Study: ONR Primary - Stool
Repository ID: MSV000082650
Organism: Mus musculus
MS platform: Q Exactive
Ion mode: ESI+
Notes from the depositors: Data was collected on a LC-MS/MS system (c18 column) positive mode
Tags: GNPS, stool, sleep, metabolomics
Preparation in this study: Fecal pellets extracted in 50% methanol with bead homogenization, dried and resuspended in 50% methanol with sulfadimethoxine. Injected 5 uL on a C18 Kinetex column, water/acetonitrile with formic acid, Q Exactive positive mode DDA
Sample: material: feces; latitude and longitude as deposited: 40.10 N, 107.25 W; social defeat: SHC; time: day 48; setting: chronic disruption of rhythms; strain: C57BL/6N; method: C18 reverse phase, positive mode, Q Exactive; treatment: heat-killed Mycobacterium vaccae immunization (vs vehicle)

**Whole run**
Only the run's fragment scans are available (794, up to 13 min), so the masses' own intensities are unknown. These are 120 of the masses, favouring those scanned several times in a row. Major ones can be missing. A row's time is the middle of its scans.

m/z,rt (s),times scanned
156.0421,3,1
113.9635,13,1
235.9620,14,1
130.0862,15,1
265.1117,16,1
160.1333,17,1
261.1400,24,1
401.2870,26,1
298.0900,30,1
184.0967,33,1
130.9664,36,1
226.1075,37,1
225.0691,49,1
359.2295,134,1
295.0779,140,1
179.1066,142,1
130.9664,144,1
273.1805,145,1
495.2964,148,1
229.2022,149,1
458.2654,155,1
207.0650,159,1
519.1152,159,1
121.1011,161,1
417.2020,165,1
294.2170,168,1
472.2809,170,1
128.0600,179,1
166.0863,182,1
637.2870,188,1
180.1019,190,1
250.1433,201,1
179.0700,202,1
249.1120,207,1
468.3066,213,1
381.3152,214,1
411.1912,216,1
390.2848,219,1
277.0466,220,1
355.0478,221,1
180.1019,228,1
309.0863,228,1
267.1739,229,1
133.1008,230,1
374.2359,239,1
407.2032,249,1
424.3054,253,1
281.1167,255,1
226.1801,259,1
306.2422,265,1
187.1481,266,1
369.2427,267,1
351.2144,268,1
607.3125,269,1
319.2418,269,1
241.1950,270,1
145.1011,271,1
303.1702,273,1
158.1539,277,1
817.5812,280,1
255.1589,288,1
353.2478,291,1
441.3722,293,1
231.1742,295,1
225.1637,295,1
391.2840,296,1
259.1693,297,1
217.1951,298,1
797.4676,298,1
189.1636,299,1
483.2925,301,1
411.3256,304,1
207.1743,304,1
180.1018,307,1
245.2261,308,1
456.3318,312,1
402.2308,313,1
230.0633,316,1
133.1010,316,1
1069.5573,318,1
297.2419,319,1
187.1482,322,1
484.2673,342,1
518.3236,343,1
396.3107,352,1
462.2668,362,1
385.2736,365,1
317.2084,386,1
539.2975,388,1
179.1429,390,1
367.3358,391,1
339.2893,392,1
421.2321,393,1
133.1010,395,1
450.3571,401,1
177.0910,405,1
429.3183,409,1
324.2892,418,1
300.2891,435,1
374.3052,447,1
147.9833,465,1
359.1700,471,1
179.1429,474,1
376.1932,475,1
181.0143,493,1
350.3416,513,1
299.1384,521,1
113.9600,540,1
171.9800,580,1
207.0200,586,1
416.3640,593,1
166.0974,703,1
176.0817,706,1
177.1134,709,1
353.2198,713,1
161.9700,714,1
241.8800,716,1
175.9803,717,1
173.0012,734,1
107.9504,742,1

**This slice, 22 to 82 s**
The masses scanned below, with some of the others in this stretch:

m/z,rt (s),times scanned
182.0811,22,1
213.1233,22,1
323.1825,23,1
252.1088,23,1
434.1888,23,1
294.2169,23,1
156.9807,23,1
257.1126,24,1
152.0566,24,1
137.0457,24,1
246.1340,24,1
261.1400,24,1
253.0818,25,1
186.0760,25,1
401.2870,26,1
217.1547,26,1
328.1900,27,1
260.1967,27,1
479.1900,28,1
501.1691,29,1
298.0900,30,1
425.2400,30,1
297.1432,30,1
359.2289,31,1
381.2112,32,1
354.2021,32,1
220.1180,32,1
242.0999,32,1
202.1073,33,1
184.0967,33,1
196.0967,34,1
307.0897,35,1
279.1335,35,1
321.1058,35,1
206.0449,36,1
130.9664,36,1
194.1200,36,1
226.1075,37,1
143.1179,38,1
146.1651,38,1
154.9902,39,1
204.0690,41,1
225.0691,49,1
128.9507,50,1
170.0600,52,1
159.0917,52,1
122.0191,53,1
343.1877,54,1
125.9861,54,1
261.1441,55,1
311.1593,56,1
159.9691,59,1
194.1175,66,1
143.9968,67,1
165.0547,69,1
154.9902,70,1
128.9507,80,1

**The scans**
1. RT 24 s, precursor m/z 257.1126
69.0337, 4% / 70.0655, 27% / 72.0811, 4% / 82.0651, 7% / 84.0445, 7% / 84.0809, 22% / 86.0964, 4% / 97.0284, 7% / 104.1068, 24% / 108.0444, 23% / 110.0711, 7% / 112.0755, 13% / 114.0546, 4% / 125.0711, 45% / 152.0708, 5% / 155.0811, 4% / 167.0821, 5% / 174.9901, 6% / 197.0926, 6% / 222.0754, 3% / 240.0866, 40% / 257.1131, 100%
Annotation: [M+H]+ of C11H16N2O5; best candidate, uncertain: 1-(beta-Ribofuranosyl)-1,4-dihydronicotinamide, NC(=O)C1=CN(C2OC(CO)C(O)C2O)C=CC1. Estimated probability 0.55.
Candidates for C11H16N2O5 [M+H]+, with the chance of each:
- 0.55 1-(beta-Ribofuranosyl)-1,4-dihydronicotinamide, NC(=O)C1=CN(C2OC(CO)C(O)C2O)C=CC1
- 0.10 O=C(NC1OC(CO)C(O)C1O)C1C=NC=CC1
- 0.35 other
Fragment ions:
- 257.1131: precursor
- 240.0866: C11H14NO5+
- 222.0754: C11H12NO4+
- 197.0926: C9H13N2O3+
- 167.0821: C8H11N2O2+
- 155.0811: C7H11N2O2+
- 152.0708: C8H10NO2+
- 125.0711: C6H9N2O+
- 114.0546: C5H8NO2+
- 112.0755: C6H10NO+
- 108.0444: C6H6NO+
- 104.1068: C5H14NO+
- 97.0284: C5H5O2+
- 86.0964: C5H12N+
- 84.0809: C5H10N+
- 84.0445: C4H6NO+
- 82.0651: C5H8N+
- 72.0811: C4H10N+
- 70.0655: C4H8N+
- 69.0337: C4H5O+

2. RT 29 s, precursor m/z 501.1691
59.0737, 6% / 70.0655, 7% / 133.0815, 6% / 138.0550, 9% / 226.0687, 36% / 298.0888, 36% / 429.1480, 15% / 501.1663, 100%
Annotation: [M+Na]+ of C19H30N2O12; best candidate, uncertain: (NAG)(anNAM)-None, CC(=O)NC1C(OC2C3COC(O3)C(NC(C)=O)C2OC(C)C(=O)O)OC(CO)C(O)C1O. Estimated probability 0.55.
Candidates for C19H30N2O12 [M+Na]+, with the chance of each:
- 0.55 (NAG)(anNAM)-None, CC(=O)NC1C(OC2C3COC(O3)C(NC(C)=O)C2OC(C)C(=O)O)OC(CO)C(O)C1O
- 0.45 other
Fragment ions:
- 501.1663: precursor
- 429.1480: C16H26N2NaO10+
- 298.0888: C11H17NNaO7+
- 226.0687: C8H13NNaO5+
- 138.0550: C7H8NO2+
- 70.0655: C4H8N+

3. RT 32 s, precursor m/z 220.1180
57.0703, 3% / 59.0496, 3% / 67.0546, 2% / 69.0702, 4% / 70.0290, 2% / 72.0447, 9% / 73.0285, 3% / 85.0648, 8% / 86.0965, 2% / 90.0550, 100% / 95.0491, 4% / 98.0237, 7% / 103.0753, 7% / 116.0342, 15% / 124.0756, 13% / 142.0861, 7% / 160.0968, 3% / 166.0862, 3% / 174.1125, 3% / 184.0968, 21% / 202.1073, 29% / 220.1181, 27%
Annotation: [M+H]+, C9H17NO5, CC(C)(CO)C(O)C(=O)NCCC(=O)O, pantothenic acid [level 2].
Fragment ions:
- 220.1181: precursor
- 202.1073: C9H16NO4+
- 184.0968: C9H14NO3+
- 174.1125: C8H16NO3+
- 166.0862: C9H12NO2+
- 160.0968: C7H14NO3+ (piece *CNC(=O)C(O)C(C)(C)CO)
- 142.0861: C7H12NO2+
- 124.0756: C7H10NO+
- 116.0342: C4H6NO3+ (piece *C(=O)NCCC(=O)O)
- 103.0753: C5H11O2+ (piece *C(O)C(C)(C)CO)
- 98.0237: C4H4NO2+
- 95.0491: C6H7O+
- 90.0550: C3H8NO2+
- 86.0965: C5H12N+
- 85.0648: C5H9O+
- 73.0285: C3H5O2+
- 72.0447: C3H6NO+
- 70.0290: C3H4NO+
- 69.0702: C5H9+
- 67.0546: C5H7+
- 59.0496: C3H7O+
- 57.0703: C4H9+

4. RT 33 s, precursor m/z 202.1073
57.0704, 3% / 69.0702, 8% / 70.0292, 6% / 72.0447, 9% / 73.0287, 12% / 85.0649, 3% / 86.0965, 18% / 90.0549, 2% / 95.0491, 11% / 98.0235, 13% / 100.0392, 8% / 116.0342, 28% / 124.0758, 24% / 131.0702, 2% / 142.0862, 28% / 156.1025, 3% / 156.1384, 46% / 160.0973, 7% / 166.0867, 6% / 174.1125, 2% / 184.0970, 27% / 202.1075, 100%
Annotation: Comes out with scan 3, and together they fit one molecule, C9H17NO5, as [M+H]+ there and [M+H-H2O]+ here. So this ion is probably C9H16NO4+.
Fragment ions:
- 202.1075: precursor
- 184.0970: C9H14NO3+
- 174.1125: C8H16NO3+
- 166.0867: C9H12NO2+
- 160.0973: C7H14NO3+
- 156.1025: C8H14NO2+
- 142.0862: C7H12NO2+
- 131.0702: C6H11O3+
- 124.0758: C7H10NO+
- 116.0342: C4H6NO3+
- 100.0392: C4H6NO2+
- 98.0235: C4H4NO2+
- 95.0491: C6H7O+
- 90.0549: C3H8NO2+
- 86.0965: C5H12N+
- 85.0649: C5H9O+
- 73.0287: C3H5O2+
- 72.0447: C3H6NO+
- 70.0292: C3H4NO+
- 69.0702: C5H9+
- 57.0704: C4H9+

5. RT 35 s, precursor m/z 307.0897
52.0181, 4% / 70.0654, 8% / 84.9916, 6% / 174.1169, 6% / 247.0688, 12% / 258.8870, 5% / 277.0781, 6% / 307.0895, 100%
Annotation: Best ion formula, uncertain: C12H16N2NaO6+. Estimated probability 0.72.
Fragment ions:
- 307.0895: precursor
- 247.0688: C10H12N2NaO4+
- 84.9916: C3HO3+
- 70.0654: C4H8N+
- 52.0181: C3H2N+

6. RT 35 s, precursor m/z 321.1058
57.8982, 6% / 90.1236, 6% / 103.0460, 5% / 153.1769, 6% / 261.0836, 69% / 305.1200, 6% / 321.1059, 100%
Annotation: Best ion formula, uncertain: C13H18N2NaO6+. This scan alone may not settle the call. Estimated probability 0.76.
Fragment ions:
- 321.1059: precursor
- 261.0836: C11H14N2NaO4+

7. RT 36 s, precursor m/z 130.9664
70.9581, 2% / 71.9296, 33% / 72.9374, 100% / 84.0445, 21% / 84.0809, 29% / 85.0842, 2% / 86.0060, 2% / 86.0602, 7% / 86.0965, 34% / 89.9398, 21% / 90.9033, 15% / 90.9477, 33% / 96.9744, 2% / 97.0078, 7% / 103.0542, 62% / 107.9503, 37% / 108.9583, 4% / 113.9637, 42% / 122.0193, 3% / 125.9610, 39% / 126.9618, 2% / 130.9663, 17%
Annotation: Probably not a sample metabolite as such: iron adduct ion, FeC2H5NO2+. Estimated probability 0.97.

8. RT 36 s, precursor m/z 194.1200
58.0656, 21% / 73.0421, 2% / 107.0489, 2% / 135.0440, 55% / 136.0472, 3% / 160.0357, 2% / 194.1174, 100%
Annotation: C11H16NO2+; most likely C11H15NO2 as [M+H]+. No structure assigned. Estimated probability 0.87.
Candidates for C11H15NO2 [M+H]+, with the chance of each:
- 0.18 Butyl 4-aminobenzoate, CCCCOC(=O)c1ccc(N)cc1
- 0.04 pentyl pyridine-4-carboxylate, CCCCCOC(=O)c1ccncc1
- 0.78 other
Fragment ions:
- 194.1174: precursor
- 135.0440: C8H7O2+
- 107.0489: C7H7O+
- 58.0656: C3H8N+

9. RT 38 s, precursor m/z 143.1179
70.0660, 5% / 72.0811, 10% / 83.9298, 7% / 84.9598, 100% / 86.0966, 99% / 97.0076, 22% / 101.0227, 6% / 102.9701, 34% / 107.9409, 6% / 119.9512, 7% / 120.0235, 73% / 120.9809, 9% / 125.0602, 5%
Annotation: C7H15N2O+; most likely C7H14N2O as [M+H]+. No structure assigned.

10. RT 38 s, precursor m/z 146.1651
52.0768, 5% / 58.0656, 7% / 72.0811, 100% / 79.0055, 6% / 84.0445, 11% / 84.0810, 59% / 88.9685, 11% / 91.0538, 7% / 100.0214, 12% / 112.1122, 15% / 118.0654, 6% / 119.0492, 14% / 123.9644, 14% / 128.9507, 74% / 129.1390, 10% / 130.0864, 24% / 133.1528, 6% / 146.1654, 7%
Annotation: [M+H]+ of C7H19N3; best candidate, uncertain: spermidine, NCCCCNCCCN. Much of the strong signal is not assigned to this ion.

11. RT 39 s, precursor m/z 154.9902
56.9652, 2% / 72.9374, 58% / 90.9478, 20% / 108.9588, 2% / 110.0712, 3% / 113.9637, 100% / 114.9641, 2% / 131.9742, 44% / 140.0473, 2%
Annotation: Likely inorganic or metal-containing ion. Estimated probability 0.80.

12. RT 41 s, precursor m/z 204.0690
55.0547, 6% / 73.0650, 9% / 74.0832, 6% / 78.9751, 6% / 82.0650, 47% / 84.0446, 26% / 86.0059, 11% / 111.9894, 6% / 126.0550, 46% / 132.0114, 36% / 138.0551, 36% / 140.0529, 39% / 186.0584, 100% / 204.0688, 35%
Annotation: C8H14NO3S+; most likely C8H13NO3S as [M+H]+. No structure assigned. This scan alone may not settle the call. Estimated probability 0.77.
Fragment ions:
- 204.0688: precursor
- 186.0584: C8H12NO2S+
- 140.0529: C7H10NS+
- 138.0551: C7H8NO2+
- 132.0114: C4H6NO2S+
- 126.0550: C6H8NO2+
- 86.0059: C3H4NS+
- 84.0446: C4H6NO+
- 82.0650: C5H8N+
- 73.0650: C4H9O+
- 55.0547: C4H7+

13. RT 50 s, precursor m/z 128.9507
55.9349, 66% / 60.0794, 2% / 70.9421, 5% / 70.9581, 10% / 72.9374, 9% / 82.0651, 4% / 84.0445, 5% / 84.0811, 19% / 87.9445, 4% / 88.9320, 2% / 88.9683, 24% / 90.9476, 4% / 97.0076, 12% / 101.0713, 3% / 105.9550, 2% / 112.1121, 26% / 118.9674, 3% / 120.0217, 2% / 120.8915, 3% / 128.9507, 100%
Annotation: Likely inorganic or metal-containing ion. Estimated probability 0.80.

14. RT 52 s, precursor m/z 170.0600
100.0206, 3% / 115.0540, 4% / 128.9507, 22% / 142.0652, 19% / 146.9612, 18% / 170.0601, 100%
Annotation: Ion formula C11H8NO+; adduct and structure open. May be an in-source fragment.

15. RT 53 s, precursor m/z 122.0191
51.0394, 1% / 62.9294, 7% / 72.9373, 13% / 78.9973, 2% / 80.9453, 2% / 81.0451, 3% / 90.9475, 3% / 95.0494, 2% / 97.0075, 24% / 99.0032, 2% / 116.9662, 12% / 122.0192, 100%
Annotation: Unknown.

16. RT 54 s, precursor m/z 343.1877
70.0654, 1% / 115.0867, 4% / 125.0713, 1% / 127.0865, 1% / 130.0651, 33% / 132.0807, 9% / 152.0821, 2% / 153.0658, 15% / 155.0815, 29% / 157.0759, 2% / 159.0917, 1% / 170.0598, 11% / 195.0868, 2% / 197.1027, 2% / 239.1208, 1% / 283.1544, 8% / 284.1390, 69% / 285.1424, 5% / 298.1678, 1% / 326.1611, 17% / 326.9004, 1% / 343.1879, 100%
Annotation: Tentatively NC(N)=NCCCC1NC(=O)C(Cc2c[nH]c3ccccc23)NC1=O or a related isomer (C17H22N6O2, [M+H]+). Estimated probability 0.56.
Fragment ions:
- 343.1879: precursor
- 326.1611: C17H20N5O2+
- 284.1390: C16H18N3O2+
- 283.1544: C16H19N4O+
- 170.0598: C11H8NO+
- 155.0815: C7H11N2O2+
- 153.0658: C7H9N2O2+
- 132.0807: C9H10N+
- 130.0651: C9H8N+
- 115.0867: C5H11N2O+

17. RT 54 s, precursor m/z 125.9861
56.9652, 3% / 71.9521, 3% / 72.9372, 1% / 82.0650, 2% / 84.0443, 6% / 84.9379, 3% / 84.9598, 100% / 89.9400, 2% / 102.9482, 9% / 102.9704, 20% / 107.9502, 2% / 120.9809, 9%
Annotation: Probably not a sample metabolite as such: calcium adduct ion, CaC3H4NO2+. Estimated probability 0.65.

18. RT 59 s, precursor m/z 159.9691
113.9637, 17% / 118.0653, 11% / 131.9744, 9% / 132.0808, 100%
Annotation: Likely inorganic or metal-containing ion. This scan alone may not settle the call. Estimated probability 0.77.

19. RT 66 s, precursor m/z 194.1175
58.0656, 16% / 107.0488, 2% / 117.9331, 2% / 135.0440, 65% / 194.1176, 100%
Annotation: [M]+ of C11H16NO2; best candidate, uncertain: (4-carboxyphenyl)methyl-trimethylazanium, C[N+](C)(C)Cc1ccc(C(=O)O)cc1. Estimated probability 0.58.
Candidates for C11H16NO2 [M]+, with the chance of each:
- 0.58 (4-carboxyphenyl)methyl-trimethylazanium, C[N+](C)(C)Cc1ccc(C(=O)O)cc1
- 0.06 (3-carboxyphenyl)methyl-trimethylazanium, C[N+](C)(C)Cc1cccc(C(=O)O)c1
- 0.36 other
Fragment ions:
- 194.1176: precursor
- 135.0440: C8H7O2+
- 58.0656: C3H8N+

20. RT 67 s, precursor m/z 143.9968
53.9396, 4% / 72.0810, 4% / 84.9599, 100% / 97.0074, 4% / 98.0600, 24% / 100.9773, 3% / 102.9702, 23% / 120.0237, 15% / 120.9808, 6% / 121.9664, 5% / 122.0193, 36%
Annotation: Likely inorganic or metal-containing ion. This scan alone may not settle the call. Estimated probability 0.78.

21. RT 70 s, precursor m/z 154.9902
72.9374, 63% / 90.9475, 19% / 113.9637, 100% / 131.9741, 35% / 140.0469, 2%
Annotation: Likely inorganic or metal-containing ion. Estimated probability 0.80.

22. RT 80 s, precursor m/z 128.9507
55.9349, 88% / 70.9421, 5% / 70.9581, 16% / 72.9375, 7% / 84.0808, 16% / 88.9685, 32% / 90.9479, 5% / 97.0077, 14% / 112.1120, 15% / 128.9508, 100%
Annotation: Likely inorganic or metal-containing ion. Estimated probability 0.80.

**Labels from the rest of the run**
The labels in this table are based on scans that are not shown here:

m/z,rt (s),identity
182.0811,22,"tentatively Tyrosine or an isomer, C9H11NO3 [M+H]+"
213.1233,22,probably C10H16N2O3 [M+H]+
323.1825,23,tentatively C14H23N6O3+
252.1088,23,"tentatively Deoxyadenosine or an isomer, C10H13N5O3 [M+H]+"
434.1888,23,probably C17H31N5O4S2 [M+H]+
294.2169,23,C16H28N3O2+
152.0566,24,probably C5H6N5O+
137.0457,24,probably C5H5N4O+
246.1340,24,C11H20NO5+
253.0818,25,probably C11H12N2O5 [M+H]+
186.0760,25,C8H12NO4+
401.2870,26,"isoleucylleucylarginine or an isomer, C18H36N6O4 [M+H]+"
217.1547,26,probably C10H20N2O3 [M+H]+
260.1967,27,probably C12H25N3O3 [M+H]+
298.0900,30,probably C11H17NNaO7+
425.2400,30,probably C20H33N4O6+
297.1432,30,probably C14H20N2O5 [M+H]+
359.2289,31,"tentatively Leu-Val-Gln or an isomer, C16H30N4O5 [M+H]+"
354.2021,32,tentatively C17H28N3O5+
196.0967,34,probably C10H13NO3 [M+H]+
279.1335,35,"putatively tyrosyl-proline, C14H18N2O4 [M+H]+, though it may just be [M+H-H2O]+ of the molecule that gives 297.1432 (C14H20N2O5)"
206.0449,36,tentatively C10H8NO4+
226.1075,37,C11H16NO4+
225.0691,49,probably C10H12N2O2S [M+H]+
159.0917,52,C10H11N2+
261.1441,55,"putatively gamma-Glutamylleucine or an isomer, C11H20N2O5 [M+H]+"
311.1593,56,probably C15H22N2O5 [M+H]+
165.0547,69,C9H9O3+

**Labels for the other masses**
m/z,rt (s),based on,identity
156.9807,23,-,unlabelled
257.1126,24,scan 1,"tentatively 1-(beta-Ribofuranosyl)-1,4-dihydronicotinamide, C11H16N2O5 [M+H]+"
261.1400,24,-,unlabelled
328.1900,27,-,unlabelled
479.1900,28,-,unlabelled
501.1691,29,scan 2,"tentatively (NAG)(anNAM)-None, C19H30N2O12 [M+Na]+"
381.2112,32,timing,probably [M+Na]+ of the molecule that gives 359.2289 (tentatively Leu-Val-Gln or an isomer)
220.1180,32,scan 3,"putatively pantothenic acid, C9H17NO5 [M+H]+"
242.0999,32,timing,probably [M+Na]+ of the molecule that gives 220.1180 (putatively pantothenic acid)
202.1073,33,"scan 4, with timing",probably [M+H-H2O]+ of the molecule that gives 220.1180 (putatively pantothenic acid)
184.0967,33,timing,probably [M+H-2H2O]+ of the molecule that gives 220.1180 (putatively pantothenic acid)
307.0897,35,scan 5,tentatively C12H16N2NaO6+
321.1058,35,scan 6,tentatively C13H18N2NaO6+
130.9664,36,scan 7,probably an iron adduct ion
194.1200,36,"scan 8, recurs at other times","probably C11H15NO2 [M+H]+ (perhaps background, or a peak's tail)"
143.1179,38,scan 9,probably C7H14N2O [M+H]+
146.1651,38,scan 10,"tentatively spermidine, C7H19N3 [M+H]+ (the spectrum may be mixed)"
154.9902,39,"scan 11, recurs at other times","probably an inorganic or metal-containing ion (perhaps background, or a peak's tail)"
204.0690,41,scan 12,probably C8H13NO3S [M+H]+
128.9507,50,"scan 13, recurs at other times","probably an inorganic or metal-containing ion (perhaps background, or a peak's tail)"
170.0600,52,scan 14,probably C11H8NO+
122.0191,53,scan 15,unlabelled
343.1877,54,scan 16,"tentatively NC(N)=NCCCC1NC(=O)C(Cc2c[nH]c3ccccc23)NC1=O or an isomer, C17H22N6O2 [M+H]+"
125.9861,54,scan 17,probably a calcium adduct ion
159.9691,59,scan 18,probably an inorganic or metal-containing ion
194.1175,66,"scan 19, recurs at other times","tentatively (4-carboxyphenyl)methyl-trimethylazanium, C11H16NO2 [M]+, usually a lab contaminant (perhaps background, or a peak's tail)"
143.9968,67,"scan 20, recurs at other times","probably an inorganic or metal-containing ion (perhaps background, or a peak's tail)"
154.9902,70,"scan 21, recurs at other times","probably an inorganic or metal-containing ion (perhaps background, or a peak's tail)"
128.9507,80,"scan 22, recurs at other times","probably an inorganic or metal-containing ion (perhaps background, or a peak's tail)"

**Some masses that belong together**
- At 31 s, 2 masses probably come from one molecule, tentatively Leu-Val-Gln or an isomer (C16H30N4O5): 359.2289 [M+H]+ and 381.2112 [M+Na]+.
- At 32 s, 4 masses probably come from one molecule, putatively pantothenic acid (C9H17NO5): 220.1180 [M+H]+, 242.0999 [M+Na]+, 202.1073 [M+H-H2O]+ and 184.0967 [M+H-2H2O]+.